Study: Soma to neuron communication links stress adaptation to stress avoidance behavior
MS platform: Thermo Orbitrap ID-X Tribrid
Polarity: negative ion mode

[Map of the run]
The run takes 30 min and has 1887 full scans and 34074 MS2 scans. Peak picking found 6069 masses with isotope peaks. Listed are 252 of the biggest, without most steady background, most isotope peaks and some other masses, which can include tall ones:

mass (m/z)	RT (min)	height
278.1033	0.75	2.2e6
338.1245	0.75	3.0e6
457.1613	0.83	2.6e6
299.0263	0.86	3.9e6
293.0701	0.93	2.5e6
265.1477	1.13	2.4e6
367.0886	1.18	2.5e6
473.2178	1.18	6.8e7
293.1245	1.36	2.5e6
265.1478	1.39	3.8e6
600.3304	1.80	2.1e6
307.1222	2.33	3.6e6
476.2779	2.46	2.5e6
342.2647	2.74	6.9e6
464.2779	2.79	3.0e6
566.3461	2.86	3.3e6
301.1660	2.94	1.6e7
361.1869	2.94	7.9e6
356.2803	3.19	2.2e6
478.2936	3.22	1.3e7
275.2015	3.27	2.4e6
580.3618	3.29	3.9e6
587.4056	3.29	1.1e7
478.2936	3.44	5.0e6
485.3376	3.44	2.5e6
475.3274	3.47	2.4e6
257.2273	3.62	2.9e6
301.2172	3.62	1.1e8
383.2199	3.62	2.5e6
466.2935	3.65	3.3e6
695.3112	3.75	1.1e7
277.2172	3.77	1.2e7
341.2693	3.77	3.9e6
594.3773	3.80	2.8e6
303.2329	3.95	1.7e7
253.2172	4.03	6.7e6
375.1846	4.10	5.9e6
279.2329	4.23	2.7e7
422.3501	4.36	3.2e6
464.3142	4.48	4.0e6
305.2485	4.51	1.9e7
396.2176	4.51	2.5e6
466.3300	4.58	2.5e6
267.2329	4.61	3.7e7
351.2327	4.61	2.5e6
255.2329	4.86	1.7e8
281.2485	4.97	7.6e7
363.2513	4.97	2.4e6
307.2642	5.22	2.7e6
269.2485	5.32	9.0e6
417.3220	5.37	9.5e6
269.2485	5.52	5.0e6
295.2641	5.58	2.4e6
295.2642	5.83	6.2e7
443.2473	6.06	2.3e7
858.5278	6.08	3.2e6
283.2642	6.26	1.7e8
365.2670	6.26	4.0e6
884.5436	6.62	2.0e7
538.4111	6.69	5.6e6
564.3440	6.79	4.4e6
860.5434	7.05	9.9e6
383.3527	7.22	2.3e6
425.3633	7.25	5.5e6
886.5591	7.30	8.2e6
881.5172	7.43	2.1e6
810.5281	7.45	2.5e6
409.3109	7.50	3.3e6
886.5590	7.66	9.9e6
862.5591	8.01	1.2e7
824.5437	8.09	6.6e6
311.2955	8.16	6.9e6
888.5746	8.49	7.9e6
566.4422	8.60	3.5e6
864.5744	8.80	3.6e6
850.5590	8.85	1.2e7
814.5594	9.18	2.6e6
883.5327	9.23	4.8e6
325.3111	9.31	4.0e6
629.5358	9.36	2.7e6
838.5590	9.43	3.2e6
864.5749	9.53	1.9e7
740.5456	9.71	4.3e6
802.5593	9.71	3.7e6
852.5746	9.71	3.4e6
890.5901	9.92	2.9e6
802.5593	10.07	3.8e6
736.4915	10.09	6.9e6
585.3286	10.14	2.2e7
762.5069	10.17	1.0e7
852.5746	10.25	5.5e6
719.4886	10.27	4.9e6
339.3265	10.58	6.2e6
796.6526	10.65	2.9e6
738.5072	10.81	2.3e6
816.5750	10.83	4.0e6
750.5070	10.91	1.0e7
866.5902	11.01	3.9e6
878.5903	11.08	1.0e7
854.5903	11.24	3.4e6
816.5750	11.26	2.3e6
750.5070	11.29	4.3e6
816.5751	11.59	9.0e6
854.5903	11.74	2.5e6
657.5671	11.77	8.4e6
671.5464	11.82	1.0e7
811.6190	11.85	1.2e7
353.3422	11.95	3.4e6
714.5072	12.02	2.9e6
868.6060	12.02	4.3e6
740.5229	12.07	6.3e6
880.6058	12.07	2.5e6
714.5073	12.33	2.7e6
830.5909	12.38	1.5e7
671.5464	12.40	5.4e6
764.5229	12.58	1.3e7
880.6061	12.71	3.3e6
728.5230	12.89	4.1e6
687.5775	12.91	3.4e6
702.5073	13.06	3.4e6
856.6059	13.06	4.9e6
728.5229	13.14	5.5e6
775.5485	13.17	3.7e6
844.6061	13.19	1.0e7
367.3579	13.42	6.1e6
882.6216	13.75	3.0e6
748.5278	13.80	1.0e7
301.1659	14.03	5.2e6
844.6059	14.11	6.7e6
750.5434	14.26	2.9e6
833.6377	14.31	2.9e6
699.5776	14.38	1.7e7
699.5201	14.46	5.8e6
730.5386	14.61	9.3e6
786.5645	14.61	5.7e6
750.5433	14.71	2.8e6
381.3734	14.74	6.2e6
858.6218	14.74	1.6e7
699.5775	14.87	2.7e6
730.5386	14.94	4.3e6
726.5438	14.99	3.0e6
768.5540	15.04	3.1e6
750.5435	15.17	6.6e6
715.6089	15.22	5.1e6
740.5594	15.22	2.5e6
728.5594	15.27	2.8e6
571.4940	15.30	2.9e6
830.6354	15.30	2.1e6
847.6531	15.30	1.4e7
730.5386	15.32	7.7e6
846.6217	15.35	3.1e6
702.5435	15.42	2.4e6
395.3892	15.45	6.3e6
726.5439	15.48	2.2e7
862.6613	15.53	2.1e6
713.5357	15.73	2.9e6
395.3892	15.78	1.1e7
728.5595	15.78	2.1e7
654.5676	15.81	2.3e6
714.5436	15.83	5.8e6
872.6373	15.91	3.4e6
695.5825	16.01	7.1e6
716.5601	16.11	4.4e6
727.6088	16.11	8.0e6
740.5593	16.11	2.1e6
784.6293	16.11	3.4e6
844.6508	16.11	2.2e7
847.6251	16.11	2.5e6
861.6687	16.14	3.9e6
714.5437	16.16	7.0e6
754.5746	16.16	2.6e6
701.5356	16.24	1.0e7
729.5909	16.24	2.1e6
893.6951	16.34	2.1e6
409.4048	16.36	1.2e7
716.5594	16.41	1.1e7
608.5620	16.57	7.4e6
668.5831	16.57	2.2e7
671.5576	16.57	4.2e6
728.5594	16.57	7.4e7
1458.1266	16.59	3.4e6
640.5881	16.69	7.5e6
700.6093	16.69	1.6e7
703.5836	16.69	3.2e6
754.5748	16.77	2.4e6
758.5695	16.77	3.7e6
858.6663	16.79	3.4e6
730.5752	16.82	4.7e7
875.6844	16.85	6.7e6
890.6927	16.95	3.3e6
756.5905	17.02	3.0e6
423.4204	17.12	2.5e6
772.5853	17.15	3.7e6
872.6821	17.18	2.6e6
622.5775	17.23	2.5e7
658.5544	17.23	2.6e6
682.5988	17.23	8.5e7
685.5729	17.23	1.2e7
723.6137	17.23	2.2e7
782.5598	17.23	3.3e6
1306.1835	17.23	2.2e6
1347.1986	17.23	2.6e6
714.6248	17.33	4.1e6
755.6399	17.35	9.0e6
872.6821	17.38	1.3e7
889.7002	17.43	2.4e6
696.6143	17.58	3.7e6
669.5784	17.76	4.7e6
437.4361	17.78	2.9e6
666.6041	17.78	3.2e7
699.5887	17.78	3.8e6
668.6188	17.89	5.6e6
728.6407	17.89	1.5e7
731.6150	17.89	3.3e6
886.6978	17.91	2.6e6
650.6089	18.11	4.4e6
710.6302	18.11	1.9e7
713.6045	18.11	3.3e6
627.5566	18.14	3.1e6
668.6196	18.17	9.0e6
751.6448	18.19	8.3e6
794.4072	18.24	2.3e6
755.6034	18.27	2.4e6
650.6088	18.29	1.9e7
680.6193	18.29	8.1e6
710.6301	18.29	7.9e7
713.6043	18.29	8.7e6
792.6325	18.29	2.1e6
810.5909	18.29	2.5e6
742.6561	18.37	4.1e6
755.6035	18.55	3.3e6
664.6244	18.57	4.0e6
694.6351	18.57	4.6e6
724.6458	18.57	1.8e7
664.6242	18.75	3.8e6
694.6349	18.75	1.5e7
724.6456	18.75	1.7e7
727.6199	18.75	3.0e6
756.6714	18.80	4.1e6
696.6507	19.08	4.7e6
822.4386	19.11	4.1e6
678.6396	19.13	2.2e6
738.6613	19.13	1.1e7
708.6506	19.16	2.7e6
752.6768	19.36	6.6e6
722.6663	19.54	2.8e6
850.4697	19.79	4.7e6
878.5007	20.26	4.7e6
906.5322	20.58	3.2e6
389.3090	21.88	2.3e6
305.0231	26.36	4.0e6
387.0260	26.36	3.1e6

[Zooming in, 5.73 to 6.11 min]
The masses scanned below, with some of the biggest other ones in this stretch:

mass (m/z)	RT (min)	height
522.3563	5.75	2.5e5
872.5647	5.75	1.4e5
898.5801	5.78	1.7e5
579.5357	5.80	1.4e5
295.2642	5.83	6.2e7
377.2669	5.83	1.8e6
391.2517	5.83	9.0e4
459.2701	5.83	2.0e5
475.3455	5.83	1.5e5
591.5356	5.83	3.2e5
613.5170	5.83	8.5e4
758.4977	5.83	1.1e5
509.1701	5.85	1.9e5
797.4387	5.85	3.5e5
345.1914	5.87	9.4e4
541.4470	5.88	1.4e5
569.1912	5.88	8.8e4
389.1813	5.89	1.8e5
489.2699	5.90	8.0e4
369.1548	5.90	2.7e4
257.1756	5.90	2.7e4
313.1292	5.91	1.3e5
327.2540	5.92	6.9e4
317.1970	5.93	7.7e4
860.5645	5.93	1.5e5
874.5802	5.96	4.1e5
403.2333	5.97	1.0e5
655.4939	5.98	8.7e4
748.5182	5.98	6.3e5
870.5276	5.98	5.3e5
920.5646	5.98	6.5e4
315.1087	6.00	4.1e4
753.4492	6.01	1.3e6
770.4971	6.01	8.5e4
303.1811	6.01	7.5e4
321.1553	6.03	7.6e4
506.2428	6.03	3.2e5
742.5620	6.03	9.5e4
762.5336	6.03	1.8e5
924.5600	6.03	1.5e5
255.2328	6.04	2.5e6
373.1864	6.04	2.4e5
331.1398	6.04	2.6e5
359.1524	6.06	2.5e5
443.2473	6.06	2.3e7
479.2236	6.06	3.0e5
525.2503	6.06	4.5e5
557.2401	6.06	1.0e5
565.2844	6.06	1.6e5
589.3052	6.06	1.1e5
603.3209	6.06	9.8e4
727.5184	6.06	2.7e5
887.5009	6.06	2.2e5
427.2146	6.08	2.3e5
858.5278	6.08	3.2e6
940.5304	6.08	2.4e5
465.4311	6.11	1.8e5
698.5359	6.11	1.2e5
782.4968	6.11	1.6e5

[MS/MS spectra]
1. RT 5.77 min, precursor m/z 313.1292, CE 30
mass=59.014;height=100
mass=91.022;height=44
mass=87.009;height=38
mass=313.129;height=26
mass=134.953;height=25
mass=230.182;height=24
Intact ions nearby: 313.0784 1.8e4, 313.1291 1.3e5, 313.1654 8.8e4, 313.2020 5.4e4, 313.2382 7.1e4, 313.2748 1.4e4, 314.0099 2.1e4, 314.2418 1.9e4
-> Best ion formula, uncertain: C15H21O7-. A better scan would help confirm this. The spectrum may be mixed.
Peak formulas, by exact mass:
- 59.014: C2H3O2-
- 87.009: C3H3O3-
- 313.129: precursor

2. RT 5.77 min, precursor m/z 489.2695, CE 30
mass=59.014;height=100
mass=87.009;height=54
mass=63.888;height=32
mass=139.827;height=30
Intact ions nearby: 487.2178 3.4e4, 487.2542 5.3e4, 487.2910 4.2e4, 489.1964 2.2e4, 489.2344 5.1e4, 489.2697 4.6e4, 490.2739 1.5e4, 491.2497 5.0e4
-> Best ion formula, uncertain: C24H41O10-. Another ion of the same compound would help confirm this. The spectrum may be mixed.
Peak formulas, by exact mass:
- 59.014: C2H3O2-
- 87.009: C3H3O3-

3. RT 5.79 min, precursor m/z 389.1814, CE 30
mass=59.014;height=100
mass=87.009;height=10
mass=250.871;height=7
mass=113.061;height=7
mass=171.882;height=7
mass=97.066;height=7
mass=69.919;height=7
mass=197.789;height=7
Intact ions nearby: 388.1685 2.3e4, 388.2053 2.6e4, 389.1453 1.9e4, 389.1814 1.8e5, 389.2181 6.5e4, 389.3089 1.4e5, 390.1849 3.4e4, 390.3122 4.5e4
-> Composition C18H29O9-; not identified further.
Peak formulas, by exact mass:
- 59.014: C2H3O2-
- 87.009: C3H3O3-
- 97.066: C6H9O-
- 113.061: C6H9O2-

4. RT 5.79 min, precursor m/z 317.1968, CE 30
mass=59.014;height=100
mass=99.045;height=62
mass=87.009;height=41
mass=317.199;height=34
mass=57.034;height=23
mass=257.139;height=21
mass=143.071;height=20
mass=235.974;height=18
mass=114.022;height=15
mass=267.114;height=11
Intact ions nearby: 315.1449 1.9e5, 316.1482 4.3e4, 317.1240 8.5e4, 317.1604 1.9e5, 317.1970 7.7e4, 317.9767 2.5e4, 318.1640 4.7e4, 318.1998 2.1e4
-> Composition C16H29O6-; not identified further.
Peak formulas, by exact mass:
- 57.034: C3H5O-
- 59.014: C2H3O2-
- 87.009: C3H3O3-
- 99.045: C5H7O2-
- 143.071: C7H11O3-
- 257.139: C13H21O5- (C3H8O lost)
- 317.199: precursor

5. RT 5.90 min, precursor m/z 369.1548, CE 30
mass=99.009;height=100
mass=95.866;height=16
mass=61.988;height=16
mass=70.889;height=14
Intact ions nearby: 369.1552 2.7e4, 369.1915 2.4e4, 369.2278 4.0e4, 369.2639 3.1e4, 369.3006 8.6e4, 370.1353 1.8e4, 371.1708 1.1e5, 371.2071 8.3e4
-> Best ion formula, uncertain: C18H25O8-. The spectrum may be mixed.
Peak formulas, by exact mass:
- 99.009: C4H3O3-

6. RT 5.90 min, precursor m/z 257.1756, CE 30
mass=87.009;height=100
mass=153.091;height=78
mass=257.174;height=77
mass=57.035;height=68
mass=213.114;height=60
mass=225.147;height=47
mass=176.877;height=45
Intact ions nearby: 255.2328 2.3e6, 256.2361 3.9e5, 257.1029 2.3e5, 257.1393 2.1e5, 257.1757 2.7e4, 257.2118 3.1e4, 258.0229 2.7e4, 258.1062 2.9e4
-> Composition C14H25O4-; not identified further.
Peak formulas, by exact mass:
- 57.035: C3H5O-
- 87.009: C3H3O3-
- 153.091: C9H13O2-
- 213.114: C11H17O4- (C3H8 lost)
- 257.174: precursor

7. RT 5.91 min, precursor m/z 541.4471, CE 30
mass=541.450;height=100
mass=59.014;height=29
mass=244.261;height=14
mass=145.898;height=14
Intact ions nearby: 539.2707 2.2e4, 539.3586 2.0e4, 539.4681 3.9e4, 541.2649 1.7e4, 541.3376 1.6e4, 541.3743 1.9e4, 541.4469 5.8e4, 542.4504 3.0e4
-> Best ion formula, uncertain: C32H61O6-. Another ion of the same compound would help confirm this.
Peak formulas, by exact mass:
- 59.014: C2H3O2-
- 541.450: precursor

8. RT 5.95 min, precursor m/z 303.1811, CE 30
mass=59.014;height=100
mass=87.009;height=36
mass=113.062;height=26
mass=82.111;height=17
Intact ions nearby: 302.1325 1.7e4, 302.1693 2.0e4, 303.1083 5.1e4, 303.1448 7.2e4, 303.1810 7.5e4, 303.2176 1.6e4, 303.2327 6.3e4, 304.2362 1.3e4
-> Composition C15H27O6-; not identified further.
Peak formulas, by exact mass:
- 59.014: C2H3O2-
- 87.009: C3H3O3-
- 113.062: C6H9O2-

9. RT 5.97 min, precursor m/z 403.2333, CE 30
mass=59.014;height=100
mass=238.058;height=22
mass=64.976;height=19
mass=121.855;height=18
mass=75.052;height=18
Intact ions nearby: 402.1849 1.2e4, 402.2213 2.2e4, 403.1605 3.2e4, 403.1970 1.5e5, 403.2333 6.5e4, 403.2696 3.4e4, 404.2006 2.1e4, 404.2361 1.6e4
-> Composition C20H35O8-; not identified further.
Peak formulas, by exact mass:
- 59.014: C2H3O2-

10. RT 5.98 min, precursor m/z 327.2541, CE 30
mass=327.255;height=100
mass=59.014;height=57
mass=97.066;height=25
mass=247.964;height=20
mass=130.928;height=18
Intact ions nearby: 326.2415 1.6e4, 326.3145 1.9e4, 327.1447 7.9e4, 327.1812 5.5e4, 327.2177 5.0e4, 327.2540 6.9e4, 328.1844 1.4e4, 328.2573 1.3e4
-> Composition C19H35O4-; not identified further.
Peak formulas, by exact mass:
- 59.014: C2H3O2-
- 97.066: C6H9O-
- 327.255: precursor

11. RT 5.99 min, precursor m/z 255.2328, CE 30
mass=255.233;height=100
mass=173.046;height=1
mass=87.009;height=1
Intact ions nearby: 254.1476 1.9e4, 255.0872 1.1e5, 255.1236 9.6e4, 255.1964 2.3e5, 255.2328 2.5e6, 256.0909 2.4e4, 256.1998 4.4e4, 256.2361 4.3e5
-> Best ion formula, uncertain: C16H31O2-. A better scan would help confirm this.

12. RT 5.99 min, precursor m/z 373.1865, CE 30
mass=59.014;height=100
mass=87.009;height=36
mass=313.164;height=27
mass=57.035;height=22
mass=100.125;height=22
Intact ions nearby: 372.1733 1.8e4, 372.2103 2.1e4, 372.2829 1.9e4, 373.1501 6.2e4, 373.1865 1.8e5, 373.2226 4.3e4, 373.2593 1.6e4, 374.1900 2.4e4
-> Composition C18H29O8-; not identified further.
Peak formulas, by exact mass:
- 57.035: C3H5O-
- 59.014: C2H3O2-
- 87.009: C3H3O3-

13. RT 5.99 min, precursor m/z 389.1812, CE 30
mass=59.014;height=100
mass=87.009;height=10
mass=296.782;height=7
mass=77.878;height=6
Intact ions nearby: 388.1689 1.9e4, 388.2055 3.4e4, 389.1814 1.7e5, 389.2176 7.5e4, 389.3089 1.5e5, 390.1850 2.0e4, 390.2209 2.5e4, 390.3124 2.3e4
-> Composition C18H29O9-; not identified further.
Peak formulas, by exact mass:
- 59.014: C2H3O2-
- 87.009: C3H3O3-

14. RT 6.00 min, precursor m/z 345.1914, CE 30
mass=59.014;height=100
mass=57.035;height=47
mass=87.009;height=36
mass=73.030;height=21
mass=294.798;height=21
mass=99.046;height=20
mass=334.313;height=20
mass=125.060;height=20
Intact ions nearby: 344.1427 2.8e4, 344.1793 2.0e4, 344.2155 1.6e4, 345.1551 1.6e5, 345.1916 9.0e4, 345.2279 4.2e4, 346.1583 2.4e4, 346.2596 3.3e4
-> Composition C17H29O7-; not identified further.
Peak formulas, by exact mass:
- 57.035: C3H5O-
- 59.014: C2H3O2-
- 73.030: C3H5O2-
- 87.009: C3H3O3-
- 99.046: C5H7O2-
- 125.060: C7H9O2-

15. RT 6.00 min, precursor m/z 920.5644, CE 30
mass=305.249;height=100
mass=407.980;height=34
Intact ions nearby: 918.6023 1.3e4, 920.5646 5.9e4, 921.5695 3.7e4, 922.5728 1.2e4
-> Best ion formula, uncertain: C50H83NO12P-. A better scan would help confirm this.
Peak formulas, by exact mass:
- 305.249: C20H33O2-

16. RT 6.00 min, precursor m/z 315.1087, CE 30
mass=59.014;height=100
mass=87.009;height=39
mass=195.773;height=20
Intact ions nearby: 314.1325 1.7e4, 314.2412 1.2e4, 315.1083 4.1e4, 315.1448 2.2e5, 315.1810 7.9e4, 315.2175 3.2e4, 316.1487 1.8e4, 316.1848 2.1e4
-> Best ion formula, uncertain: C14H19O8-. A better scan would help confirm this. The spectrum may be mixed.
Peak formulas, by exact mass:
- 59.014: C2H3O2-
- 87.009: C3H3O3-

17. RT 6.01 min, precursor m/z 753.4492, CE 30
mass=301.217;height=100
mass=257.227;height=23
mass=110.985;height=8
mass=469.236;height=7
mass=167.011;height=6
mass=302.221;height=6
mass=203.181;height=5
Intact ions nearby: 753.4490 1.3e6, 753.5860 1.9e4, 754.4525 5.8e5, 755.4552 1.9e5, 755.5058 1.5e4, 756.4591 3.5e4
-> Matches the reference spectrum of *OCC(COP(=O)(O)OC)O* with * = 2 chains, 40:10 in total: C44H67O8P, ion [M-H]-. Sum composition; the individual chains are not resolved.
Peak formulas, by exact mass:
- 167.011: C4H8O5P-
- 203.181: C15H23-
- 257.227: C19H29-
- 301.217: C20H29O2-
- 469.236: C24H38O7P-

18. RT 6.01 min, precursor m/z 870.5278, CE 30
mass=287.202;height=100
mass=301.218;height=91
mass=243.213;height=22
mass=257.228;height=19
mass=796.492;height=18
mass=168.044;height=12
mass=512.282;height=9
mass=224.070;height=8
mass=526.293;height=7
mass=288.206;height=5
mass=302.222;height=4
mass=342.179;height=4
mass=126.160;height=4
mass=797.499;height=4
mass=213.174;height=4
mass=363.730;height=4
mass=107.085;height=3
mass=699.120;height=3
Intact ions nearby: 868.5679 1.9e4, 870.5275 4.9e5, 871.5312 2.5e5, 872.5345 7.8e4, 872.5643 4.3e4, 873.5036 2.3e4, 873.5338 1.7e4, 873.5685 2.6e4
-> phosphatidylcholine; PC 19:5_20:5; C47H74NO8P; [M+CH3COO]-.
Peak formulas, by exact mass:
- 168.044: C4H11NO4P-
- 224.070: C7H15NO5P-
- 257.228: C19H29-
- 287.202: C19H27O2-
- 301.218: C20H29O2-
- 526.293: C27H45NO7P-
- 796.492: C46H71NO8P- (C3H6O2 lost)

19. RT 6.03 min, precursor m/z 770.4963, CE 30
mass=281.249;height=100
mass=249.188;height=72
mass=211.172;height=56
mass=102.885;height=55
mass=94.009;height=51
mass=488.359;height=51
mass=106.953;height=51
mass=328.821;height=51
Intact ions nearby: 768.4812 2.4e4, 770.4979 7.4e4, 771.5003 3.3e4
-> Best ion formula, uncertain: C41H73NO10P-.

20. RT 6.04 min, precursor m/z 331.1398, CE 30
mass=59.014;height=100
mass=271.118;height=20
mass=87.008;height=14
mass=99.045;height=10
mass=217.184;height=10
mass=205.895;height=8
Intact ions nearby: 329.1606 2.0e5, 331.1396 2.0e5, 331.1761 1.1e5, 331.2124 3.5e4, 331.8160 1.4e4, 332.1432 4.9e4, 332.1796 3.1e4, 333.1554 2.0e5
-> Composition C15H23O8-; not identified further.
Peak formulas, by exact mass:
- 59.014: C2H3O2-
- 87.008: C3H3O3-
- 99.045: C5H7O2-
- 271.118: C13H19O6- (C2H4O2 lost)

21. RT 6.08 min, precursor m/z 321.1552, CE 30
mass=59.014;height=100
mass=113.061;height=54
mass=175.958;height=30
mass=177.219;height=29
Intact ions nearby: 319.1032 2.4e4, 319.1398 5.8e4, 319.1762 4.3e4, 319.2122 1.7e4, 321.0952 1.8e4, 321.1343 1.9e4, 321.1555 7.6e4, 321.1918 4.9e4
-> Composition C14H25O8-; not identified further.
Peak formulas, by exact mass:
- 59.014: C2H3O2-
- 113.061: C6H9O2-

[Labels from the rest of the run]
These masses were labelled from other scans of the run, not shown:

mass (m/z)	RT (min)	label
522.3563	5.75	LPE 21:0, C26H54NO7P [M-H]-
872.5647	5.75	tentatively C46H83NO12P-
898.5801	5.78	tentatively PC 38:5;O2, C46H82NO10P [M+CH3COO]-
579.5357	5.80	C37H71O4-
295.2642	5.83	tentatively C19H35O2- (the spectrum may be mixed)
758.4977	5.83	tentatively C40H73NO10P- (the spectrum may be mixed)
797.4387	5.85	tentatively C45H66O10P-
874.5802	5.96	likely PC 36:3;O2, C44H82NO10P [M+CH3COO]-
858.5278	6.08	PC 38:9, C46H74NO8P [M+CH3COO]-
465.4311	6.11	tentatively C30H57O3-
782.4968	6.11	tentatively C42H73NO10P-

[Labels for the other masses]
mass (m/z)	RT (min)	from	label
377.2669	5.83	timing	probably [M-H+CH3COONa]- of the molecule that gives 295.2642 (tentatively C19H36O2)
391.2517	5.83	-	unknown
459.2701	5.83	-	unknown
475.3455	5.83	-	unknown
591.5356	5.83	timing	probably [2M-H]- of the molecule that gives 295.2642 (tentatively C19H36O2)
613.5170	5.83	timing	probably [2M+Na-2H]- of the molecule that gives 295.2642 (tentatively C19H36O2)
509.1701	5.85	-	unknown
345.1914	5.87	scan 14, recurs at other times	C17H29O7- (perhaps background, or a peak's tail)
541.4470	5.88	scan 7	tentatively C32H61O6-
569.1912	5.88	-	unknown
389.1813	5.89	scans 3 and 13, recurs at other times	C18H29O9- (perhaps background, or a peak's tail)
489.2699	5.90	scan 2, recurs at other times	tentatively C24H41O10- (the spectrum may be mixed) (perhaps background, or a peak's tail)
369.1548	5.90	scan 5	tentatively C18H25O8- (the spectrum may be mixed)
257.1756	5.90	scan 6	C14H25O4-
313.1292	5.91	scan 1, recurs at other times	tentatively C15H21O7- (the spectrum may be mixed) (perhaps background, or a peak's tail)
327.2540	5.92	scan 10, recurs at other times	C19H35O4- (perhaps background, or a peak's tail)
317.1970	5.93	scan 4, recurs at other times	C16H29O6- (perhaps background, or a peak's tail)
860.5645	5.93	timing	probably [M+HCOO]- of the molecule that gives 874.5802 (likely PC 36:3;O2)
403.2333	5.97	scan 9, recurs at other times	C20H35O8- (perhaps background, or a peak's tail)
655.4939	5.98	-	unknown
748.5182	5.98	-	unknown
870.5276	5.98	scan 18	PC 19:5_20:5, C47H74NO8P [M+CH3COO]-
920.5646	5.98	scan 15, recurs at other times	tentatively C50H83NO12P- (perhaps background, or a peak's tail)
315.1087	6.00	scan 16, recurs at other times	tentatively C14H19O8- (the spectrum may be mixed) (perhaps background, or a peak's tail)
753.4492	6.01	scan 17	probably C44H67O8P [M-H]-
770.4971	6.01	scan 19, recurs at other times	tentatively C41H73NO10P- (perhaps background, or a peak's tail)
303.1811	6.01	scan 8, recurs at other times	C15H27O6- (perhaps background, or a peak's tail)
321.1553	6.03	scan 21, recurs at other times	C14H25O8- (perhaps background, or a peak's tail)
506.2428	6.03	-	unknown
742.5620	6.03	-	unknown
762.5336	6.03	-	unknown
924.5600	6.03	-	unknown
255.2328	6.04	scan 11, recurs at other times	tentatively C16H31O2- (perhaps background, or a peak's tail)
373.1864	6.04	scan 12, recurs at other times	C18H29O8- (perhaps background, or a peak's tail)
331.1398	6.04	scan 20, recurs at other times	C15H23O8- (perhaps background, or a peak's tail)
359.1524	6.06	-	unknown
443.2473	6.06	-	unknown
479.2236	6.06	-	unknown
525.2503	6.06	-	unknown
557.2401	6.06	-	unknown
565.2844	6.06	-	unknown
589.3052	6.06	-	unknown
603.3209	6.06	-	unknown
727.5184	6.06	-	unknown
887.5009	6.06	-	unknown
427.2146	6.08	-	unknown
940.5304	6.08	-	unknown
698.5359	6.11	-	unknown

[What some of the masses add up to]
- At 5.83 min, 4 masses probably come from one molecule, C19H36O2: 295.2642 [M-H]-, 377.2669 [M-H+CH3COONa]-, 591.5356 [2M-H]- and 613.5170 [2M+Na-2H]-.
- At 5.96 min, 2 masses probably come from one molecule, likely PC 36:3;O2 (C44H82NO10P): 874.5802 [M+CH3COO]- and 860.5645 [M+HCOO]-.